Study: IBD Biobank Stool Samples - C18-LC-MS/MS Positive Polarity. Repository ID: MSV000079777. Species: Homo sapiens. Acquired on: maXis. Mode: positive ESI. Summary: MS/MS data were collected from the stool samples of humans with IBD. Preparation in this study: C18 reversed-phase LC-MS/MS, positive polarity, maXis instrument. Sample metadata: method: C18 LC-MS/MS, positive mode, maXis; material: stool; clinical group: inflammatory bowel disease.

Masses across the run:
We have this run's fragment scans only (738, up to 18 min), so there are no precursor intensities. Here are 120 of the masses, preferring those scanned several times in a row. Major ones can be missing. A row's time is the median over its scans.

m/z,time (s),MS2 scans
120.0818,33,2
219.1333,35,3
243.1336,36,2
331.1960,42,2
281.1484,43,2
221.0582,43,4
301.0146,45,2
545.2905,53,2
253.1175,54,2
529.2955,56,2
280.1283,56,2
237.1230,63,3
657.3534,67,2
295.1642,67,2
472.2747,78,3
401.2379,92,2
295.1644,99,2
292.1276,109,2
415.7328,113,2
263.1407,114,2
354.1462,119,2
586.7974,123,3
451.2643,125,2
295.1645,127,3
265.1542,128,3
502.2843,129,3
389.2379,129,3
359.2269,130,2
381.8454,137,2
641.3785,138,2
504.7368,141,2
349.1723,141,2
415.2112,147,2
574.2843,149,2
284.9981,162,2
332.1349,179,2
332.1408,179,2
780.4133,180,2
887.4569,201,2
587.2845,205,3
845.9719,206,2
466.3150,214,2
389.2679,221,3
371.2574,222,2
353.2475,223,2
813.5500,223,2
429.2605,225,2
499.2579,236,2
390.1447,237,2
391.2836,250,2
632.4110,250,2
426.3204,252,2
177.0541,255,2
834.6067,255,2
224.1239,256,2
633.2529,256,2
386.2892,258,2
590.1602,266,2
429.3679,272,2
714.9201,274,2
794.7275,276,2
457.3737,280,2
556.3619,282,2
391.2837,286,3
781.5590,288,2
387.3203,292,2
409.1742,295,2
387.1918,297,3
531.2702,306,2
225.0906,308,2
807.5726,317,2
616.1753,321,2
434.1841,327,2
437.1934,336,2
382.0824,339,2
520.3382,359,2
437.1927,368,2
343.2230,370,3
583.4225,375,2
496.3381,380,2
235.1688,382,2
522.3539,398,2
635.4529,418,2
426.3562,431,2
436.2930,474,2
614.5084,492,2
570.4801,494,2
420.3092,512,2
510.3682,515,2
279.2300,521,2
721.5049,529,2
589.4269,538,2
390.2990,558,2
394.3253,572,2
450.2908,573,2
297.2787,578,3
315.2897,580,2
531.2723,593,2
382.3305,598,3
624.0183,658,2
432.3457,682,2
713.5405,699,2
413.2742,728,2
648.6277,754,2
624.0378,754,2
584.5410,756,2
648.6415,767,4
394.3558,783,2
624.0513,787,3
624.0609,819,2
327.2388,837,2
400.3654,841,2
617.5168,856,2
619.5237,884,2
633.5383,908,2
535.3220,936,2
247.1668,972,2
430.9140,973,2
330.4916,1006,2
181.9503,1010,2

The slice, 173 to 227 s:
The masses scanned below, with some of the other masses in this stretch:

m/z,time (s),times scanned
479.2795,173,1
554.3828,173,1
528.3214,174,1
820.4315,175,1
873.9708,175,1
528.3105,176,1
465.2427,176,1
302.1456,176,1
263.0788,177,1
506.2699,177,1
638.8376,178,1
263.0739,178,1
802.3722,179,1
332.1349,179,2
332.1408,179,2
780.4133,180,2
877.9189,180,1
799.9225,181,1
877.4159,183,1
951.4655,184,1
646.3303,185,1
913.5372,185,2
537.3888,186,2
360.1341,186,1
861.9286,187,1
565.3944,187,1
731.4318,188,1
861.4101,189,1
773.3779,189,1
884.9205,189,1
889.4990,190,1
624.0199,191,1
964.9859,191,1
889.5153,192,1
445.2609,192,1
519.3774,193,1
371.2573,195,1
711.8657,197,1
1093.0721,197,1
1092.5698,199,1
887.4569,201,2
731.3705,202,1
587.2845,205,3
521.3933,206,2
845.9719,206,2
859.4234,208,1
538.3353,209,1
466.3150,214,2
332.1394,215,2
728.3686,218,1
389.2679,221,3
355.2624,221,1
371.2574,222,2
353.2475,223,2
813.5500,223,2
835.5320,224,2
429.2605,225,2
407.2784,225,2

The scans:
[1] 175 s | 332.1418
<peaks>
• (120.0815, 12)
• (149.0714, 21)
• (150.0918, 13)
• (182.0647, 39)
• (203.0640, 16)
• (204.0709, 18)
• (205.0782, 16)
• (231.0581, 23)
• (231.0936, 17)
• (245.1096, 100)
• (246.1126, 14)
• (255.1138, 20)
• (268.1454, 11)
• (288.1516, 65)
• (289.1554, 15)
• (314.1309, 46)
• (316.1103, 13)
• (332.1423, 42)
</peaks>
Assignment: Precursor loses H2O to 314.1309, CO2 to 288.1516. Small ions: 150.0918 C9H12NO+. Formula candidates: C11H23N3NaO7+, score 0.45. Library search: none.

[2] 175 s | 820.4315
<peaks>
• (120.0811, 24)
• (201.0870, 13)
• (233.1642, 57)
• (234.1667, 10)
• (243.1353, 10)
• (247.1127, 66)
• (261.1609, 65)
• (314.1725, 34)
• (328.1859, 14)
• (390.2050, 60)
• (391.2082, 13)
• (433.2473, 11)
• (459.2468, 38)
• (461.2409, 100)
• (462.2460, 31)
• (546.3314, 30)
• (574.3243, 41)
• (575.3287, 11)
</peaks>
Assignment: Small ions: 120.0811 C8H10N+. Formula: undetermined. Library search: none.

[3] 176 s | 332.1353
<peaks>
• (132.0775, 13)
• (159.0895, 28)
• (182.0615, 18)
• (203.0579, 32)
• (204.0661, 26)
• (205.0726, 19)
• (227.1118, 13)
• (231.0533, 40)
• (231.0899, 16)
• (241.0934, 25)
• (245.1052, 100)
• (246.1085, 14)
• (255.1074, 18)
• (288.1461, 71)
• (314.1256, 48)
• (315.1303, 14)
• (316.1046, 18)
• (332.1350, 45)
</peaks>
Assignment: Precursor loses H2O to 314.1256, CO2 to 288.1461. Formula: undetermined. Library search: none.

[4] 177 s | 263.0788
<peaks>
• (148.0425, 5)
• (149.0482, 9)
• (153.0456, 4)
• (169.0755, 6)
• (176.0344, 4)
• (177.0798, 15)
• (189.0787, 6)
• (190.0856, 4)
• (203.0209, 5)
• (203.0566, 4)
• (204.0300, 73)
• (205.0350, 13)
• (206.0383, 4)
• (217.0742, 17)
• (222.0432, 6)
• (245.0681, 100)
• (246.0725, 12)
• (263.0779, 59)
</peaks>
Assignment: Precursor loses H2O to 245.0681, CH2O2 to 217.0742. Formula candidates: C9H16N2O5P+, score 0.47; C14H12N2NaO2+, score 0.13. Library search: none.

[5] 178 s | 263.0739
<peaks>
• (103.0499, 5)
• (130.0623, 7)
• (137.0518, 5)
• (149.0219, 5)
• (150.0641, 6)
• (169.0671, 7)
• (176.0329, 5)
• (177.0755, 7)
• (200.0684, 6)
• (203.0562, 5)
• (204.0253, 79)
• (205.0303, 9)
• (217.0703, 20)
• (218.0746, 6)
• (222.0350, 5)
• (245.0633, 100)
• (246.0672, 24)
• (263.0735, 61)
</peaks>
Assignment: Precursor loses H2O to 245.0633. Formula candidates: C9H12N4NaO4+, score 0.12. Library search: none.

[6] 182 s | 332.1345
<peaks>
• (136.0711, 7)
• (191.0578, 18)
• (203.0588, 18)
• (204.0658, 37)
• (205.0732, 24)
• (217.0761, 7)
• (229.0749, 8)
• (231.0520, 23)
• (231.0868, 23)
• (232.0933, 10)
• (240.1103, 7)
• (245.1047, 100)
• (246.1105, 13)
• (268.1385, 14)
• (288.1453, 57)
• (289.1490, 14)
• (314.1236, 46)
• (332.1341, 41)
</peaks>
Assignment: Precursor loses H2O to 314.1236, CO2 to 288.1453. Formula: undetermined. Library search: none.

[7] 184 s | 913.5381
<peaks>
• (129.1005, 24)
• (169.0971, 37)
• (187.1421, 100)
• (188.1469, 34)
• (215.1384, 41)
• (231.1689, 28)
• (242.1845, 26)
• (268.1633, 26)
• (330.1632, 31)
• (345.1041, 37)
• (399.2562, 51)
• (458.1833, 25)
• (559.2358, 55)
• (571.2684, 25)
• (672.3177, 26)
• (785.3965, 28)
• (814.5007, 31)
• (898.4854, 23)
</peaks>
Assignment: Formula: undetermined. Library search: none.

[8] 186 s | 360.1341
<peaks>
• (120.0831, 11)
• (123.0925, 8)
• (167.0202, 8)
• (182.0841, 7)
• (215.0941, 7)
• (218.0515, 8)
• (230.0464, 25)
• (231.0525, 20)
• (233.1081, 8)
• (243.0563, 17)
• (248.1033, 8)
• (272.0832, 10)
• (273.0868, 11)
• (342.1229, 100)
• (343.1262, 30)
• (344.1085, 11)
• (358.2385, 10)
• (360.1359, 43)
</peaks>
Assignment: [M+H]+ of C18H18FN3O4; best candidate, uncertain: O=CN1CCN(c2cc3c(cc2F)c(=O)c(C(=O)O)cn3C2CC2)CC1. Confidence 0.69. Likely class: Quinolines and derivatives.
Peaks:
- 360.1359 C18H19FN3O4+ (precursor)
- 342.1229 C18H17FN3O3+
- 273.0868 C14H13N2O4+
- 272.0832 C14H11FN3O2+
- 243.0563 C13H8FN2O2+
- 233.1081 C13H14FN2O+
- 231.0525 C12H9NO4+•
- 123.0925 C4H12FN2O+
Structure candidates for C18H18FN3O4 [M+H]+, most likely first:
- 69% O=CN1CCN(c2cc3c(cc2F)c(=O)c(C(=O)O)cn3C2CC2)CC1
- 31% not listed

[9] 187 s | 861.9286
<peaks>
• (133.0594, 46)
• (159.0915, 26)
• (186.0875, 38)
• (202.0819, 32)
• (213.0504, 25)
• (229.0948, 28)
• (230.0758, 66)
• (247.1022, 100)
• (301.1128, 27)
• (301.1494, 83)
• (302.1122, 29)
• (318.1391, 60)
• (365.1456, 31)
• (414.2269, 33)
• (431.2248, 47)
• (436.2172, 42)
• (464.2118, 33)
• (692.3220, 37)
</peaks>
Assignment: Small ions: 159.0915 C10H11N2+. Formula: undetermined. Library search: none.

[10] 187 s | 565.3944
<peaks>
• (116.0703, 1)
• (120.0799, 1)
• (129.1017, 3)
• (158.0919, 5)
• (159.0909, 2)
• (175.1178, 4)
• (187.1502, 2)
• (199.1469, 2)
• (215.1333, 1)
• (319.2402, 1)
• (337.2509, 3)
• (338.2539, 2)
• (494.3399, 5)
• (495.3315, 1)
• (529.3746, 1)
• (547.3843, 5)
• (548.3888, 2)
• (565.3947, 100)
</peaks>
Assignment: Likely Arg-CA, CC(CCC(=O)NC(CCCNC(=N)N)C(=O)O)C1CCC2C3C(O)CC4CC(O)CCC4(C)C3CC(O)C12C or a close isomer (C30H52N4O6, [M+H]+). Confidence 0.76. Likely class: Steroids and steroid derivatives.
Peaks:
- 565.3947 C30H53N4O6+ (precursor)
- 547.3843 C30H51N4O5+
- 529.3746 C30H49N4O4+
- 495.3315 C29H43N4O3+
- 338.2539 C16H36NO6+
- 199.1469 C15H19+
- 175.1178 C6H15N4O2+
- 159.0909 C10H11N2+
- 158.0919 C6H12N3O2+
- 129.1017 C6H13N2O+
- 120.0799 C8H10N+
- 116.0703 C5H10NO2+
Structure candidates for C30H52N4O6 [M+H]+, most likely first:
- 15% Arg-CA, CC(CCC(=O)NC(CCCNC(=N)N)C(=O)O)C1CCC2C3C(O)CC4CC(O)CCC4(C)C3CC(O)C12C
- 85% not listed

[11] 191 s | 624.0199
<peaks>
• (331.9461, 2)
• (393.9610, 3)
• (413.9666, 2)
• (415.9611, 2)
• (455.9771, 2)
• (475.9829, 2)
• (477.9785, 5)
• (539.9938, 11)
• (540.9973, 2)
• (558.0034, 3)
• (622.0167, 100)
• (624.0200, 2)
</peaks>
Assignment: Likely inorganic or metal-containing ion. Confidence 0.80.

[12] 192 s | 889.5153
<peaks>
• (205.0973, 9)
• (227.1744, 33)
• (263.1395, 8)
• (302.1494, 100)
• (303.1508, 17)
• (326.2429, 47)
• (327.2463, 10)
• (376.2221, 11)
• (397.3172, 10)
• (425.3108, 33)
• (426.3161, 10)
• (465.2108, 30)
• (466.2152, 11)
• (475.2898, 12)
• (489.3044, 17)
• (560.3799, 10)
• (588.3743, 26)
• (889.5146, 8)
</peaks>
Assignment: [M+H]+ of C47H68N8O9; a weak lead is CC(C)CC(N)C(=O)NC(CC(C)C)C(=O)NC(C(=O)NC(C(=O)NC(Cc1ccc(O)cc1)C(=O)N1CCCC1C(=O)NC(Cc1c[nH]c2ccccc12)C(=O)O)C(C)C)C(C)C or something close to it. Confidence 0.52. Likely class: Polypeptides.
Peaks:
- 889.5146 C47H69N8O9+ (precursor)
- 588.3743 C31H50N5O6+
- 397.3172 C21H41N4O3+
- 326.2429 C17H32N3O3+
- 302.1494 C16H20N3O3+
- 263.1395 C14H19N2O3+
- 227.1744 C12H23N2O2+
- 205.0973 C11H13N2O2+
Structure candidates for C47H68N8O9 [M+H]+, most likely first:
- 39% CC(C)CC(N)C(=O)NC(CC(C)C)C(=O)NC(C(=O)NC(C(=O)NC(Cc1ccc(O)cc1)C(=O)N1CCCC1C(=O)NC(Cc1c[nH]c2ccccc12)C(=O)O)C(C)C)C(C)C
- 61% not listed

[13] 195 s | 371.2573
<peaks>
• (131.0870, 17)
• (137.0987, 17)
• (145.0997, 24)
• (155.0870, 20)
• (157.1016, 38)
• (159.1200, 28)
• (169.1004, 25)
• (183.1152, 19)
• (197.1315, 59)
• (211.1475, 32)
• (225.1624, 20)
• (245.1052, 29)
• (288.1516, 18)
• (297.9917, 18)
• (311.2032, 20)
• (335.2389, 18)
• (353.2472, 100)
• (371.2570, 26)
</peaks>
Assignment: The ion is C24H35O3+.

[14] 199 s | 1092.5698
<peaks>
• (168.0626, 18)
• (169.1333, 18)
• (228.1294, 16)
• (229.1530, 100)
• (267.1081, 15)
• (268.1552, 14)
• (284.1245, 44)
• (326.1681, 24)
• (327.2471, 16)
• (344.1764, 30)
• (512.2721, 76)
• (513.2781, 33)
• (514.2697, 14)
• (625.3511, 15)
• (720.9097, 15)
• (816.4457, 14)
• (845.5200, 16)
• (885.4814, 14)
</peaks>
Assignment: Small ions: 169.1333 C9H17N2O+. Formula: undetermined. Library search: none.

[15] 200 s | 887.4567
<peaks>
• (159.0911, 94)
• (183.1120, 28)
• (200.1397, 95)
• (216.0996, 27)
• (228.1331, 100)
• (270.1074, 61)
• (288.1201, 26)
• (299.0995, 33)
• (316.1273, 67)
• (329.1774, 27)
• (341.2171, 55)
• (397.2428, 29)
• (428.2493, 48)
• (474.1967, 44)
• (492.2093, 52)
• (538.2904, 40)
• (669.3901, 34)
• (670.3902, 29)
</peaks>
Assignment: Small ions: 159.0911 C10H11N2+. Formula: undetermined. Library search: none.

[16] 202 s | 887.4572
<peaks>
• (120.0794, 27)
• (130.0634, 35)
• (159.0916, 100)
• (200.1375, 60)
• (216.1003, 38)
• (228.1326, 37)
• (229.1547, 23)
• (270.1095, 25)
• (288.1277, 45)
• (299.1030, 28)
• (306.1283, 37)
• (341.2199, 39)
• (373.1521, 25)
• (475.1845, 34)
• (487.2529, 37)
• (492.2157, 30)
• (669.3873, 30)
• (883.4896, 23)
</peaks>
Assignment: Small ions: 159.0916 C10H11N2+. Formula: undetermined. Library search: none.

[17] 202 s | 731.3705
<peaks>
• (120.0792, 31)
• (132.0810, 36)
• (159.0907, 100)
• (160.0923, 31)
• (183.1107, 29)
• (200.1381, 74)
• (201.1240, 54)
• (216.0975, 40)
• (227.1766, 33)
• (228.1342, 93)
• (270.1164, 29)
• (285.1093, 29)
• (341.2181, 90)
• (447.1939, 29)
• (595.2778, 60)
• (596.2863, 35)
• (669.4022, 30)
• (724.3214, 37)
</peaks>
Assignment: Small ions: 159.0907 C10H11N2+, 132.0810 C9H10N+. Formula: undetermined. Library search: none.

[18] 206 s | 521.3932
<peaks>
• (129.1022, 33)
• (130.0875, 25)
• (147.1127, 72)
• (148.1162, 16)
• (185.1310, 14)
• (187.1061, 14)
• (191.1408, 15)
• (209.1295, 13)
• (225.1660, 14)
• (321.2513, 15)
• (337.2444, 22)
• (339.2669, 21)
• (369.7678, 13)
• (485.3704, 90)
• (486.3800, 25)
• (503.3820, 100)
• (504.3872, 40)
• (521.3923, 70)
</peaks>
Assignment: C30H53N2O5+; most likely C30H52N2O5 as [M+H]+. No structure assigned. Confidence 0.72. Likely class: Steroids and steroid derivatives.
Peaks:
- 521.3923 C30H53N2O5+ (precursor)
- 503.3820 C30H51N2O4+
- 486.3800 C30H50N2O3+•
- 485.3704 C30H49N2O3+
- 185.1310 C14H17+
- 147.1127 C6H15N2O2+
- 129.1022 C6H13N2O+
Structure candidates for C30H52N2O5 [M+H]+, most likely first:
- 8% Lys-CDCA, CC(CCC(=O)NC(CCCCN)C(=O)O)C1CCC2C3C(O)CC4CC(O)CCC4(C)C3CCC12C
- 6% CC(CCC(=O)NCCCCC(N)C(=O)O)C1CCC2C3C(O)CC4CC(O)CCC4(C)C3CCC12C (in silico)
- 6% CC(CCC(=O)NCCCCC(N)C(=O)O)C1CCC2C3CCC4CC(O)CCC4(C)C3CC(O)C12C
- 4% CC(CCC(=O)NCCCCC(N)C(=O)O)C1CCC2C3CC(O)C4CC(O)CCC4(C)C3CCC12C (in silico)
- 76% not listed

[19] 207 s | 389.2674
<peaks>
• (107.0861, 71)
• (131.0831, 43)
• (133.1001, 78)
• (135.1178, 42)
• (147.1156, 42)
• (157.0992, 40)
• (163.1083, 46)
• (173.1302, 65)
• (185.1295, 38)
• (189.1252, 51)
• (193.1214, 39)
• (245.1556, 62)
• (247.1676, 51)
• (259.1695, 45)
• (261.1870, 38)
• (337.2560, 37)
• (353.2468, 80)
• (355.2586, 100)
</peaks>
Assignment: The ion is C24H37O4+.

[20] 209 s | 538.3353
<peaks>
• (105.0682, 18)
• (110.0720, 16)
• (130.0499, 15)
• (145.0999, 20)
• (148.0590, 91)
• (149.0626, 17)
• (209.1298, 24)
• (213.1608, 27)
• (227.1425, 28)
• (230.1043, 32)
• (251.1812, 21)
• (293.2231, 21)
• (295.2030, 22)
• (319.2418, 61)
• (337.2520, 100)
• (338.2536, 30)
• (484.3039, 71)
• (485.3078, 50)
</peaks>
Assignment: Tentative composition C29H48NO8+. This spectrum alone may not be enough to confirm it.

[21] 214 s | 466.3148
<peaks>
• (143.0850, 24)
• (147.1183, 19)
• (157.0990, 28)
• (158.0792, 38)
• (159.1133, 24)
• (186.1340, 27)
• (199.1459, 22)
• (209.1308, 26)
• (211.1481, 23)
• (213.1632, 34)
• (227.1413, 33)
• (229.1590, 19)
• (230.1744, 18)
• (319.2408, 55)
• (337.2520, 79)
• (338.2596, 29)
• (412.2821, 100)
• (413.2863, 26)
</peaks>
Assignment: The ion is C26H44NO6+.

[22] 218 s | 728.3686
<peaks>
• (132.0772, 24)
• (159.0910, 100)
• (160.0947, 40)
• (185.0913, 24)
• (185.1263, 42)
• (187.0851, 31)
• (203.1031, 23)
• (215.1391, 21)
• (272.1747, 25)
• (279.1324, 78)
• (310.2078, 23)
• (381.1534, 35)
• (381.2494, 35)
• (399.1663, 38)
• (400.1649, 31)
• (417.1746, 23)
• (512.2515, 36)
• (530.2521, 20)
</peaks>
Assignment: Small ions: 159.0910 C10H11N2+. Formula: undetermined. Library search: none.

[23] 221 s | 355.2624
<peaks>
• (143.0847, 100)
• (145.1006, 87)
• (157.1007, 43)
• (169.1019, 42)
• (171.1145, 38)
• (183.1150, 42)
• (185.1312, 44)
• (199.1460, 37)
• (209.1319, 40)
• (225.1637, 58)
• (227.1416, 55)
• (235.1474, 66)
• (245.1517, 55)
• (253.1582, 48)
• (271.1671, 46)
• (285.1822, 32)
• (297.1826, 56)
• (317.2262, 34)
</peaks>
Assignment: The ion is C24H35O2+. Possibly formed in the source.

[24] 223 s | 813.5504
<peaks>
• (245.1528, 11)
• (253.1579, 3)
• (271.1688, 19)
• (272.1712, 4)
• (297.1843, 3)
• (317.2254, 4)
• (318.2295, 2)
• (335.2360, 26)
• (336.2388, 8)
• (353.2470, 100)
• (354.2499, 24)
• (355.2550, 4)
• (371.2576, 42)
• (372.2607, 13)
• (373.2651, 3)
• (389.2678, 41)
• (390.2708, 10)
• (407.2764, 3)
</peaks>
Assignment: The ion is C48H77O10+. Confidence 1.00. Likely class: Steroids and steroid derivatives.
Peaks:
- 389.2678 C24H37O4+
- 371.2576 C24H35O3+
- 353.2470 C24H33O2+
- 335.2360 C24H31O+
- 317.2254 C24H29+
- 271.1688 C18H23O2+
- 245.1528 C16H21O2+

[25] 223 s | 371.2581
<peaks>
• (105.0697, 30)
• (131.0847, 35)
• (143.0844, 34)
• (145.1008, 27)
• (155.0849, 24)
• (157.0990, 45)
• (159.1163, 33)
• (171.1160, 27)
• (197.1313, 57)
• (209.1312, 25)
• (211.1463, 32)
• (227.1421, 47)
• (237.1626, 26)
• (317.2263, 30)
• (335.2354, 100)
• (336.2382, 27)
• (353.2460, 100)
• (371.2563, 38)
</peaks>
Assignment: The ion is C24H35O3+. Confidence 1.00. Likely class: Steroids and steroid derivatives. Possibly formed in the source.
Peaks:
- 371.2563 C24H35O3+ (precursor)
- 353.2460 C24H33O2+
- 335.2354 C24H31O+
- 317.2263 C24H29+
- 237.1626 C18H21+
- 227.1421 C16H19O+
- 209.1312 C16H17+
- 197.1313 C15H17+
- 171.1160 C13H15+
- 159.1163 C12H15+
- 155.0849 C12H11+
- 145.1008 C11H13+
- 143.0844 C11H11+
- 131.0847 C10H11+
- 105.0697 C8H9+

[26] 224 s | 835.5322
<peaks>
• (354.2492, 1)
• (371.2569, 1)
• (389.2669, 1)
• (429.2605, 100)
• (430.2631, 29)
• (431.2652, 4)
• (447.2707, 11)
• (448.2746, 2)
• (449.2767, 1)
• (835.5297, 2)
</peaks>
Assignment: The ion is C48H76NaO10+. Confidence 0.97. Likely class: Steroids and steroid derivatives.
Peaks:
- 835.5297 C48H76NaO10+ (precursor)
- 447.2707 C24H40NaO6+

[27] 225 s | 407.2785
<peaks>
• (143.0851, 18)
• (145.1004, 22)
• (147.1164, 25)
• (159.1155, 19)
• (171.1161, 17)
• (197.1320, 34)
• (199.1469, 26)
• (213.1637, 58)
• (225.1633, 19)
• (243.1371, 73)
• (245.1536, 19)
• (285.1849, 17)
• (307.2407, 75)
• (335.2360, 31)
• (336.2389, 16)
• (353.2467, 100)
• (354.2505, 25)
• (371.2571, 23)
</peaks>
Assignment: Putatively 3-alpha-7-beta-12-keto (C24H38O5, [M+H]+): CC(CCC(=O)O)C1CCC2C3C(O)CC4CC(O)CCC4(C)C3CC(=O)C12C. Compound class: Steroids and steroid derivatives.
Peaks:
- 371.2571 C24H35O3+
- 353.2467 C24H33O2+
- 335.2360 C24H31O+
- 307.2407 C23H31+
- 245.1536 C16H21O2+
- 213.1637 C16H21+
- 199.1469 C15H19+
- 197.1320 C15H17+
- 171.1161 C13H15+
- 159.1155 C12H15+
- 147.1164 C11H15+
- 145.1004 C11H13+
- 143.0851 C11H11+

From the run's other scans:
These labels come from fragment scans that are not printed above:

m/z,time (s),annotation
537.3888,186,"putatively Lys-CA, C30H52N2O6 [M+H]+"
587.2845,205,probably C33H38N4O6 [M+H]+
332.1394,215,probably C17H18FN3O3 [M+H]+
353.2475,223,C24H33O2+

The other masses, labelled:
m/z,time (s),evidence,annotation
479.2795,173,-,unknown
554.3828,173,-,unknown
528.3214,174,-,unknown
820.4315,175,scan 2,unknown
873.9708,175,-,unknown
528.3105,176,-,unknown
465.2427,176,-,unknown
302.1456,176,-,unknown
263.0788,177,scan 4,unknown
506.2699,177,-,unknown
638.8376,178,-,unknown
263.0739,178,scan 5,unknown
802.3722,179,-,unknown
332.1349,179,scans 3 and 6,unknown
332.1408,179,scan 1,unknown
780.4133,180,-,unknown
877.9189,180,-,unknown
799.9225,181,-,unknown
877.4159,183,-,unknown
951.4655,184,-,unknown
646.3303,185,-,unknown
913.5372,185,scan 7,unknown
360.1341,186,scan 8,"tentatively O=CN1CCN(c2cc3c(cc2F)c(=O)c(C(=O)O)cn3C2CC2)CC1, C18H18FN3O4 [M+H]+"
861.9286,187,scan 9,unknown
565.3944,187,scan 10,"likely Arg-CA or an isomer, C30H52N4O6 [M+H]+"
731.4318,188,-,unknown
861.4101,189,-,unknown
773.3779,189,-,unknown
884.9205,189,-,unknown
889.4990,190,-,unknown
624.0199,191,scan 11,probably an inorganic or metal-containing ion
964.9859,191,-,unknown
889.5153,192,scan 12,"tentatively CC(C)CC(N)C(=O)NC(CC(C)C)C(=O)NC(C(=O)NC(C(=O)NC(Cc1ccc(O)cc1)C(=O)N1CCCC1C(=O)NC(Cc1c[nH]c2ccccc12)C(=O)O)C(C)C)C(C)C or an isomer, C47H68N8O9 [M+H]+"
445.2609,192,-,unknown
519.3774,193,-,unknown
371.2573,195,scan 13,probably C24H35O3+
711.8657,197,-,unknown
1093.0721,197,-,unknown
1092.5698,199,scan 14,unknown
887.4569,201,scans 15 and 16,unknown
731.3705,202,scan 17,unknown
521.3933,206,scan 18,probably C30H52N2O5 [M+H]+
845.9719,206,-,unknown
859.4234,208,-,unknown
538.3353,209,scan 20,tentatively C29H48NO8+
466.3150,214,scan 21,probably C26H44NO6+
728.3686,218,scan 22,unknown
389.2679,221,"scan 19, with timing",probably [M+H-H2O]+ of the molecule that gives 407.2784 (putatively 3-alpha-7-beta-12-keto)
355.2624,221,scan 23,probably C24H35O2+
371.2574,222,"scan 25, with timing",probably [M+H-2H2O]+ of the molecule that gives 407.2784 (putatively 3-alpha-7-beta-12-keto)
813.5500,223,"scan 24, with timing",probably [2M+H]+ of the molecule that gives 407.2784 (putatively 3-alpha-7-beta-12-keto)
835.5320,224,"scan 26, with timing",probably [2M+Na]+ of the molecule that gives 407.2784 (putatively 3-alpha-7-beta-12-keto)
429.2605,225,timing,probably [M+Na]+ of the molecule that gives 407.2784 (putatively 3-alpha-7-beta-12-keto)
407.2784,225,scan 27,"putatively 3-alpha-7-beta-12-keto, C24H38O5 [M+H]+"

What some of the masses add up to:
- At 225 s, 6 masses probably come from one molecule, putatively 3-alpha-7-beta-12-keto (C24H38O5): 407.2784 [M+H]+, 429.2605 [M+Na]+, 389.2679 [M+H-H2O]+, 371.2574 [M+H-2H2O]+, 813.5500 [2M+H]+ and 835.5320 [2M+Na]+.